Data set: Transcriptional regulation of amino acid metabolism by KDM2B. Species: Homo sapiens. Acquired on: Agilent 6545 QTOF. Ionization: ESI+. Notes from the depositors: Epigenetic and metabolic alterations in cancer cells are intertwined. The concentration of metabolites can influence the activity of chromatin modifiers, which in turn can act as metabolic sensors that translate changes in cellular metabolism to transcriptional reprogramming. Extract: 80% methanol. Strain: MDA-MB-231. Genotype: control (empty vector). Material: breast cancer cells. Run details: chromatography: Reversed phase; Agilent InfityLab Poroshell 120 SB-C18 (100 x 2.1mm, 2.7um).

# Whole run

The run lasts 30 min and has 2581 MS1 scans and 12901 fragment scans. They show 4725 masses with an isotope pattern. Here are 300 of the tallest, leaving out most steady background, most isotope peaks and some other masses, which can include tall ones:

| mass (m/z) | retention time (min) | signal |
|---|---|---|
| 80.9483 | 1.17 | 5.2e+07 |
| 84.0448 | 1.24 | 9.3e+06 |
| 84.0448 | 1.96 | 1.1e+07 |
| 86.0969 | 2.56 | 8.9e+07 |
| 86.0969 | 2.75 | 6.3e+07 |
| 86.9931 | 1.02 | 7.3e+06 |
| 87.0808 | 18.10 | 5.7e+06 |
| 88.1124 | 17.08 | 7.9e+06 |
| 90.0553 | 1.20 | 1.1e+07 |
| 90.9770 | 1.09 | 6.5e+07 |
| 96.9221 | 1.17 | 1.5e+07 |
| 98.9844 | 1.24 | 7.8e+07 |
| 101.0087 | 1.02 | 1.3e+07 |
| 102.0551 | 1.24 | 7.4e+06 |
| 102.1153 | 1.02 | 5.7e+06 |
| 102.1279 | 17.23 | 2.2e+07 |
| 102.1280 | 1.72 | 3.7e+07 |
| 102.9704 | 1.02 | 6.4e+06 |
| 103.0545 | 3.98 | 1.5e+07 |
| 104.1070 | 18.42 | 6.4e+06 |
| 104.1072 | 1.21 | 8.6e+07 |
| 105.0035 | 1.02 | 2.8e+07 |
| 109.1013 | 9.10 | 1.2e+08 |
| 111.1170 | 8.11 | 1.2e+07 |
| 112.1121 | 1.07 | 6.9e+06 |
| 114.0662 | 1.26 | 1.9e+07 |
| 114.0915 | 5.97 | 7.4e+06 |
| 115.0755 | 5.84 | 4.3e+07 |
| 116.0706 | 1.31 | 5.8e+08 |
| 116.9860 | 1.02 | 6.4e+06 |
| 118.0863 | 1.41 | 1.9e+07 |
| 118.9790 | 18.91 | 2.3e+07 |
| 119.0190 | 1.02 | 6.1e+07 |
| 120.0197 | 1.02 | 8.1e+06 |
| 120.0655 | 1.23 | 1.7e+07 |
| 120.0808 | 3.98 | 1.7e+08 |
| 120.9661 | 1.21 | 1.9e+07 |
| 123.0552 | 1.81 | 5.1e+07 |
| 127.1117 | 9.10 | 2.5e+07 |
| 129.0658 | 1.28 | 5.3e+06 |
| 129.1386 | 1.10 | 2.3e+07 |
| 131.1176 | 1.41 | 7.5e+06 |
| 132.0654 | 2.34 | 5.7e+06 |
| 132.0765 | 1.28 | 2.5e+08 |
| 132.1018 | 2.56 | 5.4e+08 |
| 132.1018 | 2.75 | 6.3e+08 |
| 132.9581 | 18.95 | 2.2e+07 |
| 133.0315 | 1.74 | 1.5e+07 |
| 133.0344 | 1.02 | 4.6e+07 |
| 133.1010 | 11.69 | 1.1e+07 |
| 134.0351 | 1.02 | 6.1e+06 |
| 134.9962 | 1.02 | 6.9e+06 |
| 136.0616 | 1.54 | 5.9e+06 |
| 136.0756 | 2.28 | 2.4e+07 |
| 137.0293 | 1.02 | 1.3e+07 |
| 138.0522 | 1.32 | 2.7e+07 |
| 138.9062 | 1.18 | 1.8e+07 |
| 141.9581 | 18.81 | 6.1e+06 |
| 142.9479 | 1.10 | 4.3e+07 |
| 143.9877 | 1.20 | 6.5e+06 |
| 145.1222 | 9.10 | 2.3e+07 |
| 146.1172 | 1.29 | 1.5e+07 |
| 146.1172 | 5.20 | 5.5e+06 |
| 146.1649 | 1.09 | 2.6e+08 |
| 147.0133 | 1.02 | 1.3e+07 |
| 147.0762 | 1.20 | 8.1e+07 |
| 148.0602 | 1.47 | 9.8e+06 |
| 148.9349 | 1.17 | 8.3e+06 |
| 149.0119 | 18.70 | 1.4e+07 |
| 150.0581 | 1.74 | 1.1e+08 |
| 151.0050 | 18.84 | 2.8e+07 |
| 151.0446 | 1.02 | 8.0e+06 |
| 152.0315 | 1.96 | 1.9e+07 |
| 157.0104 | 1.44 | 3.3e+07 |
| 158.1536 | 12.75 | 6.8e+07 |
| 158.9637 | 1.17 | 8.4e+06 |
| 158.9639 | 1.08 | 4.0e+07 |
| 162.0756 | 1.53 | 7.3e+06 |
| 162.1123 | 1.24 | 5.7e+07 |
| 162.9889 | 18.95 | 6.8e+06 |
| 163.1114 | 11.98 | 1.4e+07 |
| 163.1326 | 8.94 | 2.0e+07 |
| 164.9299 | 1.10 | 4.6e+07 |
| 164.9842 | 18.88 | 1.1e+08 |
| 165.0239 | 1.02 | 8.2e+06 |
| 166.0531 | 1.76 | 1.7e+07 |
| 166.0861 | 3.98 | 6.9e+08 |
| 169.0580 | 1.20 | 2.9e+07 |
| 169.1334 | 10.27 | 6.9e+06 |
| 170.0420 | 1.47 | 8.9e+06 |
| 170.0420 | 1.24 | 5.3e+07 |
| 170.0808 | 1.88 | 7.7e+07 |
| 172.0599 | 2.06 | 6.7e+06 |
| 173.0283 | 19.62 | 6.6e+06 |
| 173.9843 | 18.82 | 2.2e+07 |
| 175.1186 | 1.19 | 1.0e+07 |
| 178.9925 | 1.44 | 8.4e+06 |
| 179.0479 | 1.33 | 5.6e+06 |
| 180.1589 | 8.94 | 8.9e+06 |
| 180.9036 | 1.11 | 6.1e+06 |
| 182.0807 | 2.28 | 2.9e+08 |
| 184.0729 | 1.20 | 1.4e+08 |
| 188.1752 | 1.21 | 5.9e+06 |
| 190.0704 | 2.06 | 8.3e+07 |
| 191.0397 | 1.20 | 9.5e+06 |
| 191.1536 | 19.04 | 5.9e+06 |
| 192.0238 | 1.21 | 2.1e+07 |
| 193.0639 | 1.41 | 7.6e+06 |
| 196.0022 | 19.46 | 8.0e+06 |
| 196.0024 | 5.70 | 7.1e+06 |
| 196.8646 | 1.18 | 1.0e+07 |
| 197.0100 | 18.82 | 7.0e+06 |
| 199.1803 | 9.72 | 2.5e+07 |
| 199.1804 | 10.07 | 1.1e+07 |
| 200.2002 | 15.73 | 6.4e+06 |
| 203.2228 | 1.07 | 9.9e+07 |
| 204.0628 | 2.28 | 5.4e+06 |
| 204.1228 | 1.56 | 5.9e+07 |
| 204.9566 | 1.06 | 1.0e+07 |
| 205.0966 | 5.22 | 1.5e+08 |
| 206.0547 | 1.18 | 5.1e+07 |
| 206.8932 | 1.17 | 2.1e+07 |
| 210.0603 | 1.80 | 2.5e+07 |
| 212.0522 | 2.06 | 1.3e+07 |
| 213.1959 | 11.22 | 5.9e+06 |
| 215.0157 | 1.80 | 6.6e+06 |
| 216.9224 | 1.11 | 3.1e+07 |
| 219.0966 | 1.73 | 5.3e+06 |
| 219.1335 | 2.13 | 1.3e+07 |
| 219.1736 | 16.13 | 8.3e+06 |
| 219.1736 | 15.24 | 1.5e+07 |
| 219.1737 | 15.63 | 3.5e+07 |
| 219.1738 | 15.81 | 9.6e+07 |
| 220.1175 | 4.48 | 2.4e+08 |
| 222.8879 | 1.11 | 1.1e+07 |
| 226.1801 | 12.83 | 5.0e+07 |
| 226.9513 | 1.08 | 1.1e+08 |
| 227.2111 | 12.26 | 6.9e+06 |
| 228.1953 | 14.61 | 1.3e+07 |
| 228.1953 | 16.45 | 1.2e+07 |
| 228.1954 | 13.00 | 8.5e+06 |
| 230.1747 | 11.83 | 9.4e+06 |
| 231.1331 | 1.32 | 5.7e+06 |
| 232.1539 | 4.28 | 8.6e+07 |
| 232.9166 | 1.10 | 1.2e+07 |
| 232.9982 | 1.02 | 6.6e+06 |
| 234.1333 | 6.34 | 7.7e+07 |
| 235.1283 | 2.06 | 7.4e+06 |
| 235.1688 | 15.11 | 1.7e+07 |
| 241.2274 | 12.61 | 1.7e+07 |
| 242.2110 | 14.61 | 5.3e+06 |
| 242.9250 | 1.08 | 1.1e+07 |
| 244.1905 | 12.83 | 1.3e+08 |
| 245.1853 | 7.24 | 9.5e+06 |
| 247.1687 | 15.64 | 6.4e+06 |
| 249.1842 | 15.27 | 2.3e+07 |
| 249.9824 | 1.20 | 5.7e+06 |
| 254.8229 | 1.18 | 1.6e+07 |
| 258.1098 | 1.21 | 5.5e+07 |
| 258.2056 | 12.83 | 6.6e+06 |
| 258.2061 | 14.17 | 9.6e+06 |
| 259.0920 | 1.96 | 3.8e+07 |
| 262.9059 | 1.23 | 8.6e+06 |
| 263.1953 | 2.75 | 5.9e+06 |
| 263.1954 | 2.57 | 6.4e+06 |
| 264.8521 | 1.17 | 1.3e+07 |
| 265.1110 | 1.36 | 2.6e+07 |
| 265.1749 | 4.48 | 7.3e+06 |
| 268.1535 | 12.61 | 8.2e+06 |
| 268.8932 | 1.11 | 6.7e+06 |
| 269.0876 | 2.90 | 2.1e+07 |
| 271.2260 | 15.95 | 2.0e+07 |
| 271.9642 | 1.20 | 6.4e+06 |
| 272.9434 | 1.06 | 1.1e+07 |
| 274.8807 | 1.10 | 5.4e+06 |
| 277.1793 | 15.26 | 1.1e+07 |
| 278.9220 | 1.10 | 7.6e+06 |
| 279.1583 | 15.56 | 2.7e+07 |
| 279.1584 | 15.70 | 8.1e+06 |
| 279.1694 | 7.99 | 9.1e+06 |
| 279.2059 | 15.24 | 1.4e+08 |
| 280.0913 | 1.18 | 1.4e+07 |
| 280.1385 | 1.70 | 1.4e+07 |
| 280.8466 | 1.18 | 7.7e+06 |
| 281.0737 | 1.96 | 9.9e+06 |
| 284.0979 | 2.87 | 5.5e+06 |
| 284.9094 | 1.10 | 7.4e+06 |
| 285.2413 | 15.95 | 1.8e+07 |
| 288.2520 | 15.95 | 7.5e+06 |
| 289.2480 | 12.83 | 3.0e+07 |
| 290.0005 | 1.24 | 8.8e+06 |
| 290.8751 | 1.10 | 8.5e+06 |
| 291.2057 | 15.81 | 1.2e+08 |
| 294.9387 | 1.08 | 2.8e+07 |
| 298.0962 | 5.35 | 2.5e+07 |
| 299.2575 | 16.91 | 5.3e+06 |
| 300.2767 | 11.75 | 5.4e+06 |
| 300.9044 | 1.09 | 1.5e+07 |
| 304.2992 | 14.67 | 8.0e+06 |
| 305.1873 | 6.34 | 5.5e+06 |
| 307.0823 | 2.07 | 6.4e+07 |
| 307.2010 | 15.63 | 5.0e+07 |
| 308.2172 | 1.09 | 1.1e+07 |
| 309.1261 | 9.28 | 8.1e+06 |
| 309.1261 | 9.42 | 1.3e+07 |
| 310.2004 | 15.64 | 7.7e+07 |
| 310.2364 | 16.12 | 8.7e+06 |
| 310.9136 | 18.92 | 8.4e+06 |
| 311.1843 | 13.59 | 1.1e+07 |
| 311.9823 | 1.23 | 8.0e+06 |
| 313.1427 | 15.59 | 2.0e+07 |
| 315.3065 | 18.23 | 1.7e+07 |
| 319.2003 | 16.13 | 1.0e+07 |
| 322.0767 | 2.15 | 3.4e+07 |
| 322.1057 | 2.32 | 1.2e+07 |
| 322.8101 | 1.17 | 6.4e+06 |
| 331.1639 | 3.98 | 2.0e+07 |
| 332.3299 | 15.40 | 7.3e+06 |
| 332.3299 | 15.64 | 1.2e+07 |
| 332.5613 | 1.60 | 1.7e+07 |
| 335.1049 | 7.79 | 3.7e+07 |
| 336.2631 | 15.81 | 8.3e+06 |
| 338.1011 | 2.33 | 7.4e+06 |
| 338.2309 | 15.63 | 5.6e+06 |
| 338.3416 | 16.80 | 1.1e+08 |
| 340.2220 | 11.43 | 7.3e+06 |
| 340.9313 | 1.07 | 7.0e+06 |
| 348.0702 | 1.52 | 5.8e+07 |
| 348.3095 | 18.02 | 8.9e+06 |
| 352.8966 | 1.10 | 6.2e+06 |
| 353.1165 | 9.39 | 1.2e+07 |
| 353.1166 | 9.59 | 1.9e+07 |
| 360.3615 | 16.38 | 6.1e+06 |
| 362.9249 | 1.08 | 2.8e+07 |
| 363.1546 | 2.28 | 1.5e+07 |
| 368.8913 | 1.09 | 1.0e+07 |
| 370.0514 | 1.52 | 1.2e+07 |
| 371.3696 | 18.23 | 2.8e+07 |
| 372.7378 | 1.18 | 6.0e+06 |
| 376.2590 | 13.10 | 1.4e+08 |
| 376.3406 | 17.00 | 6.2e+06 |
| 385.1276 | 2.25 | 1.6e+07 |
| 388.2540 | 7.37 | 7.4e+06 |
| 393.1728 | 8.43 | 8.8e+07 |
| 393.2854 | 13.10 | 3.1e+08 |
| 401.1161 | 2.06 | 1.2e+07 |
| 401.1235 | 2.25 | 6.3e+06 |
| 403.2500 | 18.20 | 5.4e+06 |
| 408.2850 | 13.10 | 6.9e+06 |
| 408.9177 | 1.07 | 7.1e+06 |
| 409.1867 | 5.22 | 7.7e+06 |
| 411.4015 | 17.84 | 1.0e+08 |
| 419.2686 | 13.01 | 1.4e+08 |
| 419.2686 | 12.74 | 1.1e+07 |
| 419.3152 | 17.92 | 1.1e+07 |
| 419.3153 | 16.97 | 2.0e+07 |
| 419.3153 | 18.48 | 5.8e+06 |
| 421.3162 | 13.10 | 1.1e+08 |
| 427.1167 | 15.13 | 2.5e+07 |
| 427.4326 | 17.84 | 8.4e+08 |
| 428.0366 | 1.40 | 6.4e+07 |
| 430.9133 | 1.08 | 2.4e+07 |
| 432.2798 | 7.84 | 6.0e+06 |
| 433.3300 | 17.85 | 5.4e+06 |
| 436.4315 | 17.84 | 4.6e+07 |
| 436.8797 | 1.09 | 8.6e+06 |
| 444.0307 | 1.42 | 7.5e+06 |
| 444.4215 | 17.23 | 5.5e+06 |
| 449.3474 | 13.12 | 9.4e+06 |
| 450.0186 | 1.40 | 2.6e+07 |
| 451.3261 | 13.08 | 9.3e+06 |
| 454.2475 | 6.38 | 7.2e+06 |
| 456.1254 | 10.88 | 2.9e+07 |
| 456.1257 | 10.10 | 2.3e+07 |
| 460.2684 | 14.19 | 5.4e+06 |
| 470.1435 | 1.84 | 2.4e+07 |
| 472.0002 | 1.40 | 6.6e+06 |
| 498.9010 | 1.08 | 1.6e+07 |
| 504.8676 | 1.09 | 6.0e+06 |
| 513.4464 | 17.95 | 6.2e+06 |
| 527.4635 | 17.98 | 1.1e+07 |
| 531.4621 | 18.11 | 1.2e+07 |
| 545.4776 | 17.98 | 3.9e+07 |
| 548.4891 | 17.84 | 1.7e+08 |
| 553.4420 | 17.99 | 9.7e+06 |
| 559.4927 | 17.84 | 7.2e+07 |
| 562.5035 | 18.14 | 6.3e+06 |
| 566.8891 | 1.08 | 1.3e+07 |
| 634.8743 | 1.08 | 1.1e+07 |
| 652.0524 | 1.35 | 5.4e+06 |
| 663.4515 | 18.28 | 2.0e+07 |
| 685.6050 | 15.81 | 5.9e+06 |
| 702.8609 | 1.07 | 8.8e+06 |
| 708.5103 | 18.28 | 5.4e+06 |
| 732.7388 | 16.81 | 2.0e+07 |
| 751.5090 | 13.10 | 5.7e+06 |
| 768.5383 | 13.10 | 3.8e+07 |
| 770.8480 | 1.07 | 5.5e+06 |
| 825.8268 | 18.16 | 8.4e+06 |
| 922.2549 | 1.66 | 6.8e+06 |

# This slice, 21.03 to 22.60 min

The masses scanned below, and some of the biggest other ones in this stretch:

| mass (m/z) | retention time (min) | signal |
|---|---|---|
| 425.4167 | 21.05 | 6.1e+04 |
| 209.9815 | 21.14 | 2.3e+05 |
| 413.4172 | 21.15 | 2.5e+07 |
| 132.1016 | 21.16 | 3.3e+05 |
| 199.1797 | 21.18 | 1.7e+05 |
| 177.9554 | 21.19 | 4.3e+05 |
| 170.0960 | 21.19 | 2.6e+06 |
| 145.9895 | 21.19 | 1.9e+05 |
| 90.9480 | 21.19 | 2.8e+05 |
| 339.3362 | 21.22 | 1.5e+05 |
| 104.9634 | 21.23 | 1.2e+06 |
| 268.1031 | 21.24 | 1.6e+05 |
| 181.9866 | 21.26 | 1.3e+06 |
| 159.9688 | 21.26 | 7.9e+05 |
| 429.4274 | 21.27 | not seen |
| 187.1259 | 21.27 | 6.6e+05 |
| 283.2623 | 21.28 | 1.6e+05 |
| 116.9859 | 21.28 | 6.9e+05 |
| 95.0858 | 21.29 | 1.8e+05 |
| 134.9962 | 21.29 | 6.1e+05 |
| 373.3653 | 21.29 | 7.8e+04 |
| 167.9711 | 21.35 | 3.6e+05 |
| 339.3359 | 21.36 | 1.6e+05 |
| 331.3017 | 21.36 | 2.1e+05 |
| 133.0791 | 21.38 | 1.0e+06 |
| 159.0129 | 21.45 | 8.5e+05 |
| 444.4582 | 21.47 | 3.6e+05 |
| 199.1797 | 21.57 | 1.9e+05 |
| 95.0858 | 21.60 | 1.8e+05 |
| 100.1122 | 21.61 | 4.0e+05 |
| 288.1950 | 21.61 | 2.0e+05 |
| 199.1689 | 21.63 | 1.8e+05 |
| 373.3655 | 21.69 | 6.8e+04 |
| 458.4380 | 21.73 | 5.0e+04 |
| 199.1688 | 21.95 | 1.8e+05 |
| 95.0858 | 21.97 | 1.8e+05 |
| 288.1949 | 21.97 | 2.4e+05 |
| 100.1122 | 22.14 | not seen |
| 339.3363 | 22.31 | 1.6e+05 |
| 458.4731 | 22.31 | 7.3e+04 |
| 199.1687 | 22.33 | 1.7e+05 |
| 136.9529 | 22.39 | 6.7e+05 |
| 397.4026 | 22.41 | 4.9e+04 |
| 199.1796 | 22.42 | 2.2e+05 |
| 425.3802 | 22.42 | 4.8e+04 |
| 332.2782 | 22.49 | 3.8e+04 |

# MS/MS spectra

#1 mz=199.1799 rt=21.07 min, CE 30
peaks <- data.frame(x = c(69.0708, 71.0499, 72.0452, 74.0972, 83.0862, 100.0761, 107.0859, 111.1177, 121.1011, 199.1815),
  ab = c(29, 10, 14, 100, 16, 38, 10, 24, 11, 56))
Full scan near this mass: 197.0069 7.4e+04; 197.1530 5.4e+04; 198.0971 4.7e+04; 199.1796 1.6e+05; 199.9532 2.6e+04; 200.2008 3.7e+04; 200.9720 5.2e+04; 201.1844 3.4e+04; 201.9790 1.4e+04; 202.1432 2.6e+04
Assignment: Ion C11H23N2O+, likely [M+H]+ of C11H22N2O; structure open. (p = 0.97). Class: Organic carbonic acids and derivatives.
Possible structures for C11H22N2O [M+H]+ (probability):
  0.27 3-cyclohexyl-1,1-diethylurea, CCN(CC)C(=O)NC1CCCCC1
  0.73 something else
Assigned peaks:
  69.0708 C5H9+
  71.0499 C4H7O+
  72.0452 C3H6NO+
  74.0972 C4H12N+
  83.0862 C6H11+
  100.0761 C5H10NO+ (C6H13N lost)
  107.0859 C8H11+
  111.1177 C8H15+ (C3H8N2O lost)
  121.1011 C9H13+
  199.1815 precursor

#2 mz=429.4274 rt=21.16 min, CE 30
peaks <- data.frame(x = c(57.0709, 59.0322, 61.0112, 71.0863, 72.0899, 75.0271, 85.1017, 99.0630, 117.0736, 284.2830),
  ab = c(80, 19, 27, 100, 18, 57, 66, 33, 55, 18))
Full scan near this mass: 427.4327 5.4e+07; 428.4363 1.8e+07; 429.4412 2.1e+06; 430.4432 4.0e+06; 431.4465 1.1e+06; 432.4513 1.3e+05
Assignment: Low-mass fragments fit 85.1017 C6H13+, 71.0863 C5H11+. No confident formula. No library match.

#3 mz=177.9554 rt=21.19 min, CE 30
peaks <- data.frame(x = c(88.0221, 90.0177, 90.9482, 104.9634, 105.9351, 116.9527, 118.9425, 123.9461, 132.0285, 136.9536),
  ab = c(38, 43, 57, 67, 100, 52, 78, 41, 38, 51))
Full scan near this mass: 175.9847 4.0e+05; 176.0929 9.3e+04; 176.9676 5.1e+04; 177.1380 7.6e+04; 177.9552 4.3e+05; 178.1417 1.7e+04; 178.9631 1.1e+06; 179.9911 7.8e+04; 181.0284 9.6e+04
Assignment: Reads as inorganic or metal-containing ion. (p = 0.80)

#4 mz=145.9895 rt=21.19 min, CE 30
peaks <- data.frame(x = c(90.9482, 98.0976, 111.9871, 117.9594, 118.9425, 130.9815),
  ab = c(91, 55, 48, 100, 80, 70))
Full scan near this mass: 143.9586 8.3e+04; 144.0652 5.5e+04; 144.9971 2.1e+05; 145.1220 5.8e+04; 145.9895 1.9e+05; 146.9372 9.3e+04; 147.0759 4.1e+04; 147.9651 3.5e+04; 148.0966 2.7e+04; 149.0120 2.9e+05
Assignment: Reads as inorganic or metal-containing ion. (p = 0.80)

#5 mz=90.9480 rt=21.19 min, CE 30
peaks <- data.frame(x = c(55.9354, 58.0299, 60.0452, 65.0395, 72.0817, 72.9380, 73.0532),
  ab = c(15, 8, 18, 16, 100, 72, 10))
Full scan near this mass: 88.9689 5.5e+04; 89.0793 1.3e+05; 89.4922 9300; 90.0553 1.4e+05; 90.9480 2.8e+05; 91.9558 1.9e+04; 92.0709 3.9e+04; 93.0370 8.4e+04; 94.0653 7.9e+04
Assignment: Mass differences fit H2O to 72.9380. No confident formula. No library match.

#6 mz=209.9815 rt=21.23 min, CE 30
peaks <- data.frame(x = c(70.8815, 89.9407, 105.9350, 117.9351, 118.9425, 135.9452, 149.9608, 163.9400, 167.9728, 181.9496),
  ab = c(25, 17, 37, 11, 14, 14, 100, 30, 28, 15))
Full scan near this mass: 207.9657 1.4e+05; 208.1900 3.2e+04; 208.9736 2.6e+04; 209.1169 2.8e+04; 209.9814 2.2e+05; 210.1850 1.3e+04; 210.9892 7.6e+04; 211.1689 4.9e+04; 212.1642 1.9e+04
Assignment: Reads as inorganic or metal-containing ion. (p = 0.80)

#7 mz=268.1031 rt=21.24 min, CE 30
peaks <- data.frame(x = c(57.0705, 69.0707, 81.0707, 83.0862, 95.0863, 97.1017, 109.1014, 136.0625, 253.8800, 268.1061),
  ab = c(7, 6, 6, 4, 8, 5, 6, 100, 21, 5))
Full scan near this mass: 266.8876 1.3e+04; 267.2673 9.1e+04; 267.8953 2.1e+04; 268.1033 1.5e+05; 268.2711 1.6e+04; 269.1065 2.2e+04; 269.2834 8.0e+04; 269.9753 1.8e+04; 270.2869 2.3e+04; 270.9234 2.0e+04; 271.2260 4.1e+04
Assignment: [M+H]+ of C10H13N5O4; best candidate, uncertain: Adenosine, Nc1ncnc2c1ncn2C1OC(CO)C(O)C1O. (p = 0.53). Class: Purine nucleosides.
Possible structures for C10H13N5O4 [M+H]+ (probability):
  0.53 Adenosine, Nc1ncnc2c1ncn2C1OC(CO)C(O)C1O
  0.47 something else
Assigned peaks:
  57.0705 C4H9+
  69.0707 C5H9+
  81.0707 C6H9+
  83.0862 C6H11+
  95.0863 C7H11+
  97.1017 C7H13+
  136.0625 C5H6N5+
  268.1061 precursor

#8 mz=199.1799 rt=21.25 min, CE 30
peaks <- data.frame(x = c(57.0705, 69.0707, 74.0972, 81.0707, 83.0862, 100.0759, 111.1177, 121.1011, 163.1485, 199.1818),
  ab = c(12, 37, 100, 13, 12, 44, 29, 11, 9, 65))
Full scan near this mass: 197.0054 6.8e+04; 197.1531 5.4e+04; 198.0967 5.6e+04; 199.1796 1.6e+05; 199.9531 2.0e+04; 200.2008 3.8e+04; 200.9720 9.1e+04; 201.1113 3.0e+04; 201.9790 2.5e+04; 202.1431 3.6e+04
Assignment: Ion C11H23N2O+, likely [M+H]+ of C11H22N2O; structure open. (p = 0.96). Class: Organic carbonic acids and derivatives.
Possible structures for C11H22N2O [M+H]+ (probability):
  0.27 3-cyclohexyl-1,1-diethylurea, CCN(CC)C(=O)NC1CCCCC1
  0.73 something else
Assigned peaks:
  57.0705 C4H9+
  69.0707 C5H9+
  74.0972 C4H12N+
  81.0707 C6H9+
  83.0862 C6H11+
  100.0759 C5H10NO+ (C6H13N lost)
  111.1177 C8H15+ (C3H8N2O lost)
  121.1011 C9H13+
  199.1818 precursor

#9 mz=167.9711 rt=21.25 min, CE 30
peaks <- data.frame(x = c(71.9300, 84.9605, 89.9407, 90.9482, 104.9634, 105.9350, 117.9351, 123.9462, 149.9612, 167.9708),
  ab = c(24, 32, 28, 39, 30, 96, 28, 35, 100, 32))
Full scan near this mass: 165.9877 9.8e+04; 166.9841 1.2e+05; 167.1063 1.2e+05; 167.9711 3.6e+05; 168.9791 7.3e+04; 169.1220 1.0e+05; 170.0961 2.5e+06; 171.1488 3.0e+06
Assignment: Reads as inorganic or metal-containing ion. (p = 0.80)

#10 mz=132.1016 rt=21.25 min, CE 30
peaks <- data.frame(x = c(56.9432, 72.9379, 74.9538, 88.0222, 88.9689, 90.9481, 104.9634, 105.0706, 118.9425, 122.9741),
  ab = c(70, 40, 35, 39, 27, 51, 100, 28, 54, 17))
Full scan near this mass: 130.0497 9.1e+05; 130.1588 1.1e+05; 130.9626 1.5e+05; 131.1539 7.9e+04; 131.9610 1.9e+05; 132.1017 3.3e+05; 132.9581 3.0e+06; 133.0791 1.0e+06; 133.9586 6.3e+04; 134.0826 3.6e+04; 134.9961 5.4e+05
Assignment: Composition C6H14NO2+; not identified further. Some main peaks are unassigned, so the spectrum may be mixed.

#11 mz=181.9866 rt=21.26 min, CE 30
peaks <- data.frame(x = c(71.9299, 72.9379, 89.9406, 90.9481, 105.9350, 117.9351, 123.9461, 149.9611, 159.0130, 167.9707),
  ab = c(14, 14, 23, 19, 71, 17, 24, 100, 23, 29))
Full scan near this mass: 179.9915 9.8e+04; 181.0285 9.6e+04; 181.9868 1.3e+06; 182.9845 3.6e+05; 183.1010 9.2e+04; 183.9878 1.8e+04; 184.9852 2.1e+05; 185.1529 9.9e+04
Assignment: Reads as inorganic or metal-containing ion. (p = 0.80)

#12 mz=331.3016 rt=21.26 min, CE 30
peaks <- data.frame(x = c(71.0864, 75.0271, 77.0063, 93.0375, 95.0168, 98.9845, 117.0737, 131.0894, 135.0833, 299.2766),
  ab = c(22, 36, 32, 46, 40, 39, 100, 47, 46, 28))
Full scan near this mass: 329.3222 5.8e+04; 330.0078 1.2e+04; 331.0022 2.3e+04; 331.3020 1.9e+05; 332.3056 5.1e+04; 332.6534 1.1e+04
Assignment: Mass differences fit CH4O to 299.2766. Low-mass fragments fit 71.0864 C5H11+. No confident formula. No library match.

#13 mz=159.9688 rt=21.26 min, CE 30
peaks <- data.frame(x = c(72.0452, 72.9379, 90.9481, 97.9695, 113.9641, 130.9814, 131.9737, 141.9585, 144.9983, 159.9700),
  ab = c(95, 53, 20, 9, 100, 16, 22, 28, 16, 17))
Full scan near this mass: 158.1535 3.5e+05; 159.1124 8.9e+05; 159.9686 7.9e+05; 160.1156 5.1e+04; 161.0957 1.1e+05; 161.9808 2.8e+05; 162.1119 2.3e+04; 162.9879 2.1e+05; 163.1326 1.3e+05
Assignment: Reads as inorganic or metal-containing ion. This scan alone may not settle the call. (p = 0.78)

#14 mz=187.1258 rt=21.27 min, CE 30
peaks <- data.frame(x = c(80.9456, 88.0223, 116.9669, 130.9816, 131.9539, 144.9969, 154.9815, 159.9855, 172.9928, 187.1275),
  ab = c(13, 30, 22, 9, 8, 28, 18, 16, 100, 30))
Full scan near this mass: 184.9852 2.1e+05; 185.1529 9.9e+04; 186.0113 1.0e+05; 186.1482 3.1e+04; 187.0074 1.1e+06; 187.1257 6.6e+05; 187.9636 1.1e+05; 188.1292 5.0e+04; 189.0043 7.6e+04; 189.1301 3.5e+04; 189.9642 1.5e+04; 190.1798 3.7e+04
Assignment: Ion C9H19N2S+, likely [M+H]+ of C9H18N2S; structure open. Some main peaks are unassigned, so the spectrum may be mixed. The spectrum may be mixed.

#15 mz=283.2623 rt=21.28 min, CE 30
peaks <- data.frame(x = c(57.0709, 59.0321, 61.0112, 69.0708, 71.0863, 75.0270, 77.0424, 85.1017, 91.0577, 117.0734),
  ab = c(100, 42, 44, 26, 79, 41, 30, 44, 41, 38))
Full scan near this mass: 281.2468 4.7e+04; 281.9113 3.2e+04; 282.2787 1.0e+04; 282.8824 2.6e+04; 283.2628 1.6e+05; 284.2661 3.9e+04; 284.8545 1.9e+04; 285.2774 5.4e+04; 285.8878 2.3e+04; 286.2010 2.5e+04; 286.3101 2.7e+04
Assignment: Composition C18H35O2+; not identified further. Some main peaks are unassigned, so the spectrum may be mixed.

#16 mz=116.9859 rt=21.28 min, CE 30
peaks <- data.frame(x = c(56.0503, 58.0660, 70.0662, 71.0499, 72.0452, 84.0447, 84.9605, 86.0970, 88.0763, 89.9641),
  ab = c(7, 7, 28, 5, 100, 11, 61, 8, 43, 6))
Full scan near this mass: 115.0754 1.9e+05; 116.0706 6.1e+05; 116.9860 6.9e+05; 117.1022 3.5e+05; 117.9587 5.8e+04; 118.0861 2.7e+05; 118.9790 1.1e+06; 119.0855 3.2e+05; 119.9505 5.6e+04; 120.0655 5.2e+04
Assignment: Mass differences fit CH4O to 84.9605. No confident formula. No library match.

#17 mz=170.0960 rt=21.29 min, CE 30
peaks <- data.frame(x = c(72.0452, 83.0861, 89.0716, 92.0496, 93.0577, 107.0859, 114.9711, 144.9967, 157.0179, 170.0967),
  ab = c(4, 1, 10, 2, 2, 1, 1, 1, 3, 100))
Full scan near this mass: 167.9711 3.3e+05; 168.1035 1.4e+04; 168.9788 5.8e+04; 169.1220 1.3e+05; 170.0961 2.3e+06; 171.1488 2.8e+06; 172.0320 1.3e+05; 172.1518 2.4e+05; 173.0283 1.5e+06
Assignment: Composition C12H12N+; not identified further.

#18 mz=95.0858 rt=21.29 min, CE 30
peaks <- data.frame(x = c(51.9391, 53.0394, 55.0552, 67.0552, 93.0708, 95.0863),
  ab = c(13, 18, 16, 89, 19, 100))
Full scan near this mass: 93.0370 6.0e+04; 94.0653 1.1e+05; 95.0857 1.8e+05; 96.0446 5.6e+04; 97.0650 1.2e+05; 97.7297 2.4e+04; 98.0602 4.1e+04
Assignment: Composition C7H11+; not identified further. (p = 1.00).
Assigned peaks:
  53.0394 C4H5+ (C3H6 lost)
  55.0552 C4H7+ (C3H4 lost)
  67.0552 C5H7+ (C2H4 lost)
  95.0863 precursor

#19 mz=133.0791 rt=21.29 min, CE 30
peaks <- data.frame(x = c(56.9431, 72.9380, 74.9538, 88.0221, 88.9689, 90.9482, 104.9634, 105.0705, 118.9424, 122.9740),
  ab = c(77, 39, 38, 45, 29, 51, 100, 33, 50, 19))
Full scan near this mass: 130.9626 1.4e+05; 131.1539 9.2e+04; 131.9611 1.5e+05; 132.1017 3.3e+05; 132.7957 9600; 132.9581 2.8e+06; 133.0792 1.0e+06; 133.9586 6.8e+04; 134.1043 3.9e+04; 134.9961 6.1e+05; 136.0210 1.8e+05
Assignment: Reads as inorganic or metal-containing ion. (p = 0.80) The spectrum may be mixed.

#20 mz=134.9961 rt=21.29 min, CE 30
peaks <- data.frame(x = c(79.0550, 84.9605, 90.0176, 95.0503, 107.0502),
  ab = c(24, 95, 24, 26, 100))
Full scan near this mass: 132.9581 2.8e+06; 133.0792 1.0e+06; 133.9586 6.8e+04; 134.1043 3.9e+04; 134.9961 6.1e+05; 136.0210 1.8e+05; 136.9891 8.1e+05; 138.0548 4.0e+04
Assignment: No confident formula. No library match.

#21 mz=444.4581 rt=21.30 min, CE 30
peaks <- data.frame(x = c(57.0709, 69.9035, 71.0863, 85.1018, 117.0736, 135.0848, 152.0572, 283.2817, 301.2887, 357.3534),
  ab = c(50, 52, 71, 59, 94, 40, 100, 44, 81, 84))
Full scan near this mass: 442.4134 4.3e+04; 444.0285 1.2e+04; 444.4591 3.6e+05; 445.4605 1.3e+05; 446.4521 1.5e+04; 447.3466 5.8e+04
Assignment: Low-mass fragments fit 85.1018 C6H13+, 71.0863 C5H11+. No confident formula. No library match.

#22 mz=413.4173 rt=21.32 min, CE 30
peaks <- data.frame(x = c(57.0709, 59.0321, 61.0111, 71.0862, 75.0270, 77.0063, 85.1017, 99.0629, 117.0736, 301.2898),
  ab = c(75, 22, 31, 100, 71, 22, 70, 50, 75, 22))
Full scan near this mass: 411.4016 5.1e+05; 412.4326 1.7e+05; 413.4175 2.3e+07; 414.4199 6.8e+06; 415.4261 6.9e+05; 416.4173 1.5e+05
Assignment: Low-mass fragments fit 85.1017 C6H13+, 71.0862 C5H11+. No confident formula. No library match.

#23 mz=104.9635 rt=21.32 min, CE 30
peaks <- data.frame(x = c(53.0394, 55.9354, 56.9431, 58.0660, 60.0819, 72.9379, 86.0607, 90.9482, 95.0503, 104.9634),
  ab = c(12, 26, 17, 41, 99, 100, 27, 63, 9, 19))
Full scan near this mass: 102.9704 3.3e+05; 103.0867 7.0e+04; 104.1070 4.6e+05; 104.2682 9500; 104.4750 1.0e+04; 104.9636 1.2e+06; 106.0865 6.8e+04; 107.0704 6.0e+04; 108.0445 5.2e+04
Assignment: Probably not a sample metabolite as such: iron adduct ion, FeCH5O2+. (p = 0.97)

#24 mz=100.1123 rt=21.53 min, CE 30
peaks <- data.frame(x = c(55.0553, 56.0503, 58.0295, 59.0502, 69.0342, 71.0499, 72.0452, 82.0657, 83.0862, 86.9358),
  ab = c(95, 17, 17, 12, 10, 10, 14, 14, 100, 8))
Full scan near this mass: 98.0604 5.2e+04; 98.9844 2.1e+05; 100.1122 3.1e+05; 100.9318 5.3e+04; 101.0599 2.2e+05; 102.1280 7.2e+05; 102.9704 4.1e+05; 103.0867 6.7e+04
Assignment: Ion C6H14N+, likely [M+H]+ of C6H13N; structure open. (p = 0.95).
Possible structures for C6H13N [M+H]+ (probability):
  0.43 Cyclohexylamine, NC1CCCCC1
  0.57 something else
Assigned peaks:
  55.0553 C4H7+ (C2H7N lost)
  56.0503 C3H6N+ (C3H8 lost)
  83.0862 C6H11+ (NH3 lost)

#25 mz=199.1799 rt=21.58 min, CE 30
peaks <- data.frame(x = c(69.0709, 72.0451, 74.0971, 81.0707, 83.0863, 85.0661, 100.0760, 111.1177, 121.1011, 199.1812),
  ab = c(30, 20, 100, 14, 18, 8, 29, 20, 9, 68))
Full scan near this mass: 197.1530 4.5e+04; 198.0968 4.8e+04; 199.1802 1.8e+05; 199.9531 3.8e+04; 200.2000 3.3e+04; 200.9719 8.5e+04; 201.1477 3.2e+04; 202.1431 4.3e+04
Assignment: Ion C11H23N2O+, likely [M+H]+ of C11H22N2O; structure open. (p = 0.96). Class: Organic carbonic acids and derivatives.
Possible structures for C11H22N2O [M+H]+ (probability):
  0.27 3-cyclohexyl-1,1-diethylurea, CCN(CC)C(=O)NC1CCCCC1
  0.73 something else
Assigned peaks:
  69.0709 C5H9+
  72.0451 C3H6NO+
  74.0971 C4H12N+
  81.0707 C6H9+
  83.0863 C6H11+
  85.0661 C5H9O+
  100.0760 C5H10NO+ (C6H13N lost)
  111.1177 C8H15+ (C3H8N2O lost)
  121.1011 C9H13+
  199.1812 precursor

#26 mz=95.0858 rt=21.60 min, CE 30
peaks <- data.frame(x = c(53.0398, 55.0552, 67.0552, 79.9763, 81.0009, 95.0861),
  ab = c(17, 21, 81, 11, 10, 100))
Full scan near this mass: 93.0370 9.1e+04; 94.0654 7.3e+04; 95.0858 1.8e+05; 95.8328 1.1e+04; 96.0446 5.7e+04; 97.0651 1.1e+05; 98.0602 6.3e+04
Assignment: Composition C7H11+; not identified further. (p = 1.00).
Assigned peaks:
  55.0552 C4H7+ (C3H4 lost)
  67.0552 C5H7+ (C2H4 lost)
  95.0861 precursor

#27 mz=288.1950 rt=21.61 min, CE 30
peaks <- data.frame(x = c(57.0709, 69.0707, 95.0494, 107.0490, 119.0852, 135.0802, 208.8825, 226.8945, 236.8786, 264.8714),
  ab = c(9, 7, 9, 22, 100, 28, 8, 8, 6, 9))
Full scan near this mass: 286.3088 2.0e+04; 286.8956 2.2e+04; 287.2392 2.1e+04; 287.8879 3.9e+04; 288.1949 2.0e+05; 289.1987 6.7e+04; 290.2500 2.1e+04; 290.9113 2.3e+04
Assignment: Ion C18H26NO2+, likely [M+NH4]+ of C18H22O2; structure open. (p = 0.95). Class: Benzene and substituted derivatives.
Possible structures for C18H22O2 [M+NH4]+ (probability):
  0.10 Dicumyl peroxide, CC(C)(OOC(C)(C)c1ccccc1)c1ccccc1
  0.90 something else
Assigned peaks:
  57.0709 C4H9+
  69.0707 C5H9+
  95.0494 C6H7O+
  107.0490 C7H7O+
  119.0852 C9H11+
  135.0802 C9H11O+

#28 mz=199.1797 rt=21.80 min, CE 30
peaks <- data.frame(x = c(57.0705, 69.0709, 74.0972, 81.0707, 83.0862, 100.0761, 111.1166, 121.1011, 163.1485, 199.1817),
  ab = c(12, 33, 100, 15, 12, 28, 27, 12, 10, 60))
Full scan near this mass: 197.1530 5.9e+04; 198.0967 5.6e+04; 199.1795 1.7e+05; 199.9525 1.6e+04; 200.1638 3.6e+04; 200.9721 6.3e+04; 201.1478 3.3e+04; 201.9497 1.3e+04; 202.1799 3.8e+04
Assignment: Ion C11H23N2O+, likely [M+H]+ of C11H22N2O; structure open. (p = 0.95). Class: Organic carbonic acids and derivatives.
Possible structures for C11H22N2O [M+H]+ (probability):
  0.26 3-cyclohexyl-1,1-diethylurea, CCN(CC)C(=O)NC1CCCCC1
  0.74 something else
Assigned peaks:
  57.0705 C4H9+
  69.0709 C5H9+
  74.0972 C4H12N+
  81.0707 C6H9+
  83.0862 C6H11+
  100.0761 C5H10NO+ (C6H13N lost)
  111.1166 C8H15+ (C3H8N2O lost)
  121.1011 C9H13+
  199.1817 precursor

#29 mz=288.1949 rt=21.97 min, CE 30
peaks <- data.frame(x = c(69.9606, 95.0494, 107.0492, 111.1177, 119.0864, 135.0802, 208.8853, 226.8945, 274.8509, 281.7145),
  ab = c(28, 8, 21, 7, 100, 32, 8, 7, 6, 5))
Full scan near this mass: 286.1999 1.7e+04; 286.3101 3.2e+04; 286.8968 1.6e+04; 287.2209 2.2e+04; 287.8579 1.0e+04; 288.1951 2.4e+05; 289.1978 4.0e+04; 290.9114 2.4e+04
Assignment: Ion C18H26NO2+, likely [M+NH4]+ of C18H22O2; structure open. (p = 0.94). Class: Benzene and substituted derivatives.
Possible structures for C18H22O2 [M+NH4]+ (probability):
  0.10 Dicumyl peroxide, CC(C)(OOC(C)(C)c1ccccc1)c1ccccc1
  0.90 something else
Assigned peaks:
  95.0494 C6H7O+
  107.0492 C7H7O+
  111.1177 C8H15+
  119.0864 C9H11+
  135.0802 C9H11O+

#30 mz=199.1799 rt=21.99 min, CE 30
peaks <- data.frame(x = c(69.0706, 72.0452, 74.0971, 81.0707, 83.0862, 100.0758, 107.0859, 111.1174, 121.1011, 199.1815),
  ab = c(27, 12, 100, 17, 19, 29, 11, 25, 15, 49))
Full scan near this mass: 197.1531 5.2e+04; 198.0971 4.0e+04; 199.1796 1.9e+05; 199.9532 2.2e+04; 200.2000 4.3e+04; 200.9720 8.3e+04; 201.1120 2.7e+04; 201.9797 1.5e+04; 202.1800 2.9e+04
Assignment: Ion C11H23N2O+, likely [M+H]+ of C11H22N2O; structure open. (p = 0.96). Class: Organic carbonic acids and derivatives.
Possible structures for C11H22N2O [M+H]+ (probability):
  0.26 3-cyclohexyl-1,1-diethylurea, CCN(CC)C(=O)NC1CCCCC1
  0.74 something else
Assigned peaks:
  69.0706 C5H9+
  72.0452 C3H6NO+
  74.0971 C4H12N+
  81.0707 C6H9+
  83.0862 C6H11+
  100.0758 C5H10NO+ (C6H13N lost)
  107.0859 C8H11+
  111.1174 C8H15+ (C3H8N2O lost)
  121.1011 C9H13+
  199.1815 precursor

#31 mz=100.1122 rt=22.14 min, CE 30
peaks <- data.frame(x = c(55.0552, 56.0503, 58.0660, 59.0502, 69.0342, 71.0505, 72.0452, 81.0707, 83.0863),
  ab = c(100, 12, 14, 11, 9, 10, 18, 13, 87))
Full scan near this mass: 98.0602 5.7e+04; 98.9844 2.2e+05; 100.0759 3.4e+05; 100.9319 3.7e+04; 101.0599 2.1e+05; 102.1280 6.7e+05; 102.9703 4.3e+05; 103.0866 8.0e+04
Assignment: Ion C6H14N+, likely [M+H]+ of C6H13N; structure open. (p = 0.94).
Possible structures for C6H13N [M+H]+ (probability):
  0.42 Cyclohexylamine, NC1CCCCC1
  0.58 something else
Assigned peaks:
  55.0552 C4H7+ (C2H7N lost)
  56.0503 C3H6N+ (C3H8 lost)
  58.0660 C3H8N+ (C3H6 lost)
  83.0863 C6H11+ (NH3 lost)

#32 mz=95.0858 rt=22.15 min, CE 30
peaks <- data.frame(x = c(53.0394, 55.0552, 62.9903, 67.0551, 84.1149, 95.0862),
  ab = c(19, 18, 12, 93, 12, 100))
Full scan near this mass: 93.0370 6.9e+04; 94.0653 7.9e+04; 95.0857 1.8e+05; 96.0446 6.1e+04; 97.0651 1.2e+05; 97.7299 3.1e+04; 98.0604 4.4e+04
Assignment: Composition C7H11+; not identified further. (p = 1.00).
Assigned peaks:
  53.0394 C4H5+ (C3H6 lost)
  55.0552 C4H7+ (C3H4 lost)
  67.0551 C5H7+ (C2H4 lost)
  95.0862 precursor

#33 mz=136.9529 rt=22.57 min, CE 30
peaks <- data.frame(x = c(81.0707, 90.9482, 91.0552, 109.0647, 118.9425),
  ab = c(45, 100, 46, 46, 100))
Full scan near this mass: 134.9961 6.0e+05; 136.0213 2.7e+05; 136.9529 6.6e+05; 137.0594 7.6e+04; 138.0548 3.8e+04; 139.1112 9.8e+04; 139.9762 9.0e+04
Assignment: Probably not a sample metabolite as such: iron adduct ion, FeCH5O4+. (p = 0.95)

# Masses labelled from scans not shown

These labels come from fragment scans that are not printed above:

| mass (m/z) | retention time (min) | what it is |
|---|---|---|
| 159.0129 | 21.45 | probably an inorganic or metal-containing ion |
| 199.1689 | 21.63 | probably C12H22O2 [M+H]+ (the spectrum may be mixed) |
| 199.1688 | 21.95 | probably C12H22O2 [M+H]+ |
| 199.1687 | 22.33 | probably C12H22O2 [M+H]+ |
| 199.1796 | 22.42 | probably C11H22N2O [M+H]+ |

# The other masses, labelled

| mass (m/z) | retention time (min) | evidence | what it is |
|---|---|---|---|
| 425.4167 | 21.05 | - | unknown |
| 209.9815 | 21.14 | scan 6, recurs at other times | probably an inorganic or metal-containing ion (perhaps background, or a peak's tail) |
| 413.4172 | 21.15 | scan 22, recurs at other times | unknown (perhaps background, or a peak's tail) |
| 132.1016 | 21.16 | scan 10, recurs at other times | probably C6H14NO2+ (the spectrum may be mixed) (perhaps background, or a peak's tail) |
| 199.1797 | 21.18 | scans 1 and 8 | probably C11H22N2O [M+H]+ |
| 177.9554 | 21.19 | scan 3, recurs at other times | probably an inorganic or metal-containing ion (perhaps background, or a peak's tail) |
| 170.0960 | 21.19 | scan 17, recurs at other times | probably C12H12N+ (perhaps background, or a peak's tail) |
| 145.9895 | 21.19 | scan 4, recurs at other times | probably an inorganic or metal-containing ion (perhaps background, or a peak's tail) |
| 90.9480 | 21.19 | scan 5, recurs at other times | unknown (perhaps background, or a peak's tail) |
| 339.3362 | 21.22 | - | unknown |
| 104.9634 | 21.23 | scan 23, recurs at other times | probably an iron adduct ion (perhaps background, or a peak's tail) |
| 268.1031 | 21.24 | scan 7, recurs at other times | tentatively Adenosine, C10H13N5O4 [M+H]+ (perhaps background, or a peak's tail) |
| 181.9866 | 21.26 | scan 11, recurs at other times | probably an inorganic or metal-containing ion (perhaps background, or a peak's tail) |
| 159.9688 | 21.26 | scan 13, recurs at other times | probably an inorganic or metal-containing ion (perhaps background, or a peak's tail) |
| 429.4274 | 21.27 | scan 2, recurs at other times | unknown (perhaps background, or a peak's tail) |
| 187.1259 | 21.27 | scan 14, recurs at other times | probably C9H18N2S [M+H]+ (the spectrum may be mixed) (perhaps background, or a peak's tail) |
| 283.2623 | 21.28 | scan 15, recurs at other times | probably C18H35O2+ (the spectrum may be mixed) (perhaps background, or a peak's tail) |
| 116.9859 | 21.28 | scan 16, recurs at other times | unknown (perhaps background, or a peak's tail) |
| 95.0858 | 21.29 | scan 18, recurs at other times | C7H11+ (perhaps background, or a peak's tail) |
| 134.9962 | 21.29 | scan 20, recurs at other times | unknown (perhaps background, or a peak's tail) |
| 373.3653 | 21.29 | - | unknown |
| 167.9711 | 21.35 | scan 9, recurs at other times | probably an inorganic or metal-containing ion (perhaps background, or a peak's tail) |
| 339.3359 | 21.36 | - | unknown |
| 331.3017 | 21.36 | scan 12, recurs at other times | unknown (perhaps background, or a peak's tail) |
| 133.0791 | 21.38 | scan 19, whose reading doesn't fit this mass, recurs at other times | unknown (perhaps background, or a peak's tail) |
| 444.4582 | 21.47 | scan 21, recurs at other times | unknown (perhaps background, or a peak's tail) |
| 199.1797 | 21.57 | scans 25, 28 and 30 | probably C11H22N2O [M+H]+ |
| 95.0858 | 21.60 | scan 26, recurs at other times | C7H11+ (perhaps background, or a peak's tail) |
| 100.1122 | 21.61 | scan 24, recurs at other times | probably C6H13N [M+H]+ (perhaps background, or a peak's tail) |
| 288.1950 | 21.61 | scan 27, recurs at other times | probably C18H22O2 [M+NH4]+ (perhaps background, or a peak's tail) |
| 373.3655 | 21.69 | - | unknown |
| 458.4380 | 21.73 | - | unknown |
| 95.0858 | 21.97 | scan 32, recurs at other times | C7H11+ (perhaps background, or a peak's tail) |
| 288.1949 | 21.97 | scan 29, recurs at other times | probably C18H22O2 [M+NH4]+ (perhaps background, or a peak's tail) |
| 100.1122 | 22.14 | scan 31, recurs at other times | probably C6H13N [M+H]+ (not in the survey scan, so doubtful) (perhaps background, or a peak's tail) |
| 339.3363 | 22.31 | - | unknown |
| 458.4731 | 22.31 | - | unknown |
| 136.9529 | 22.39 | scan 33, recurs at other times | probably an iron adduct ion (perhaps background, or a peak's tail) |
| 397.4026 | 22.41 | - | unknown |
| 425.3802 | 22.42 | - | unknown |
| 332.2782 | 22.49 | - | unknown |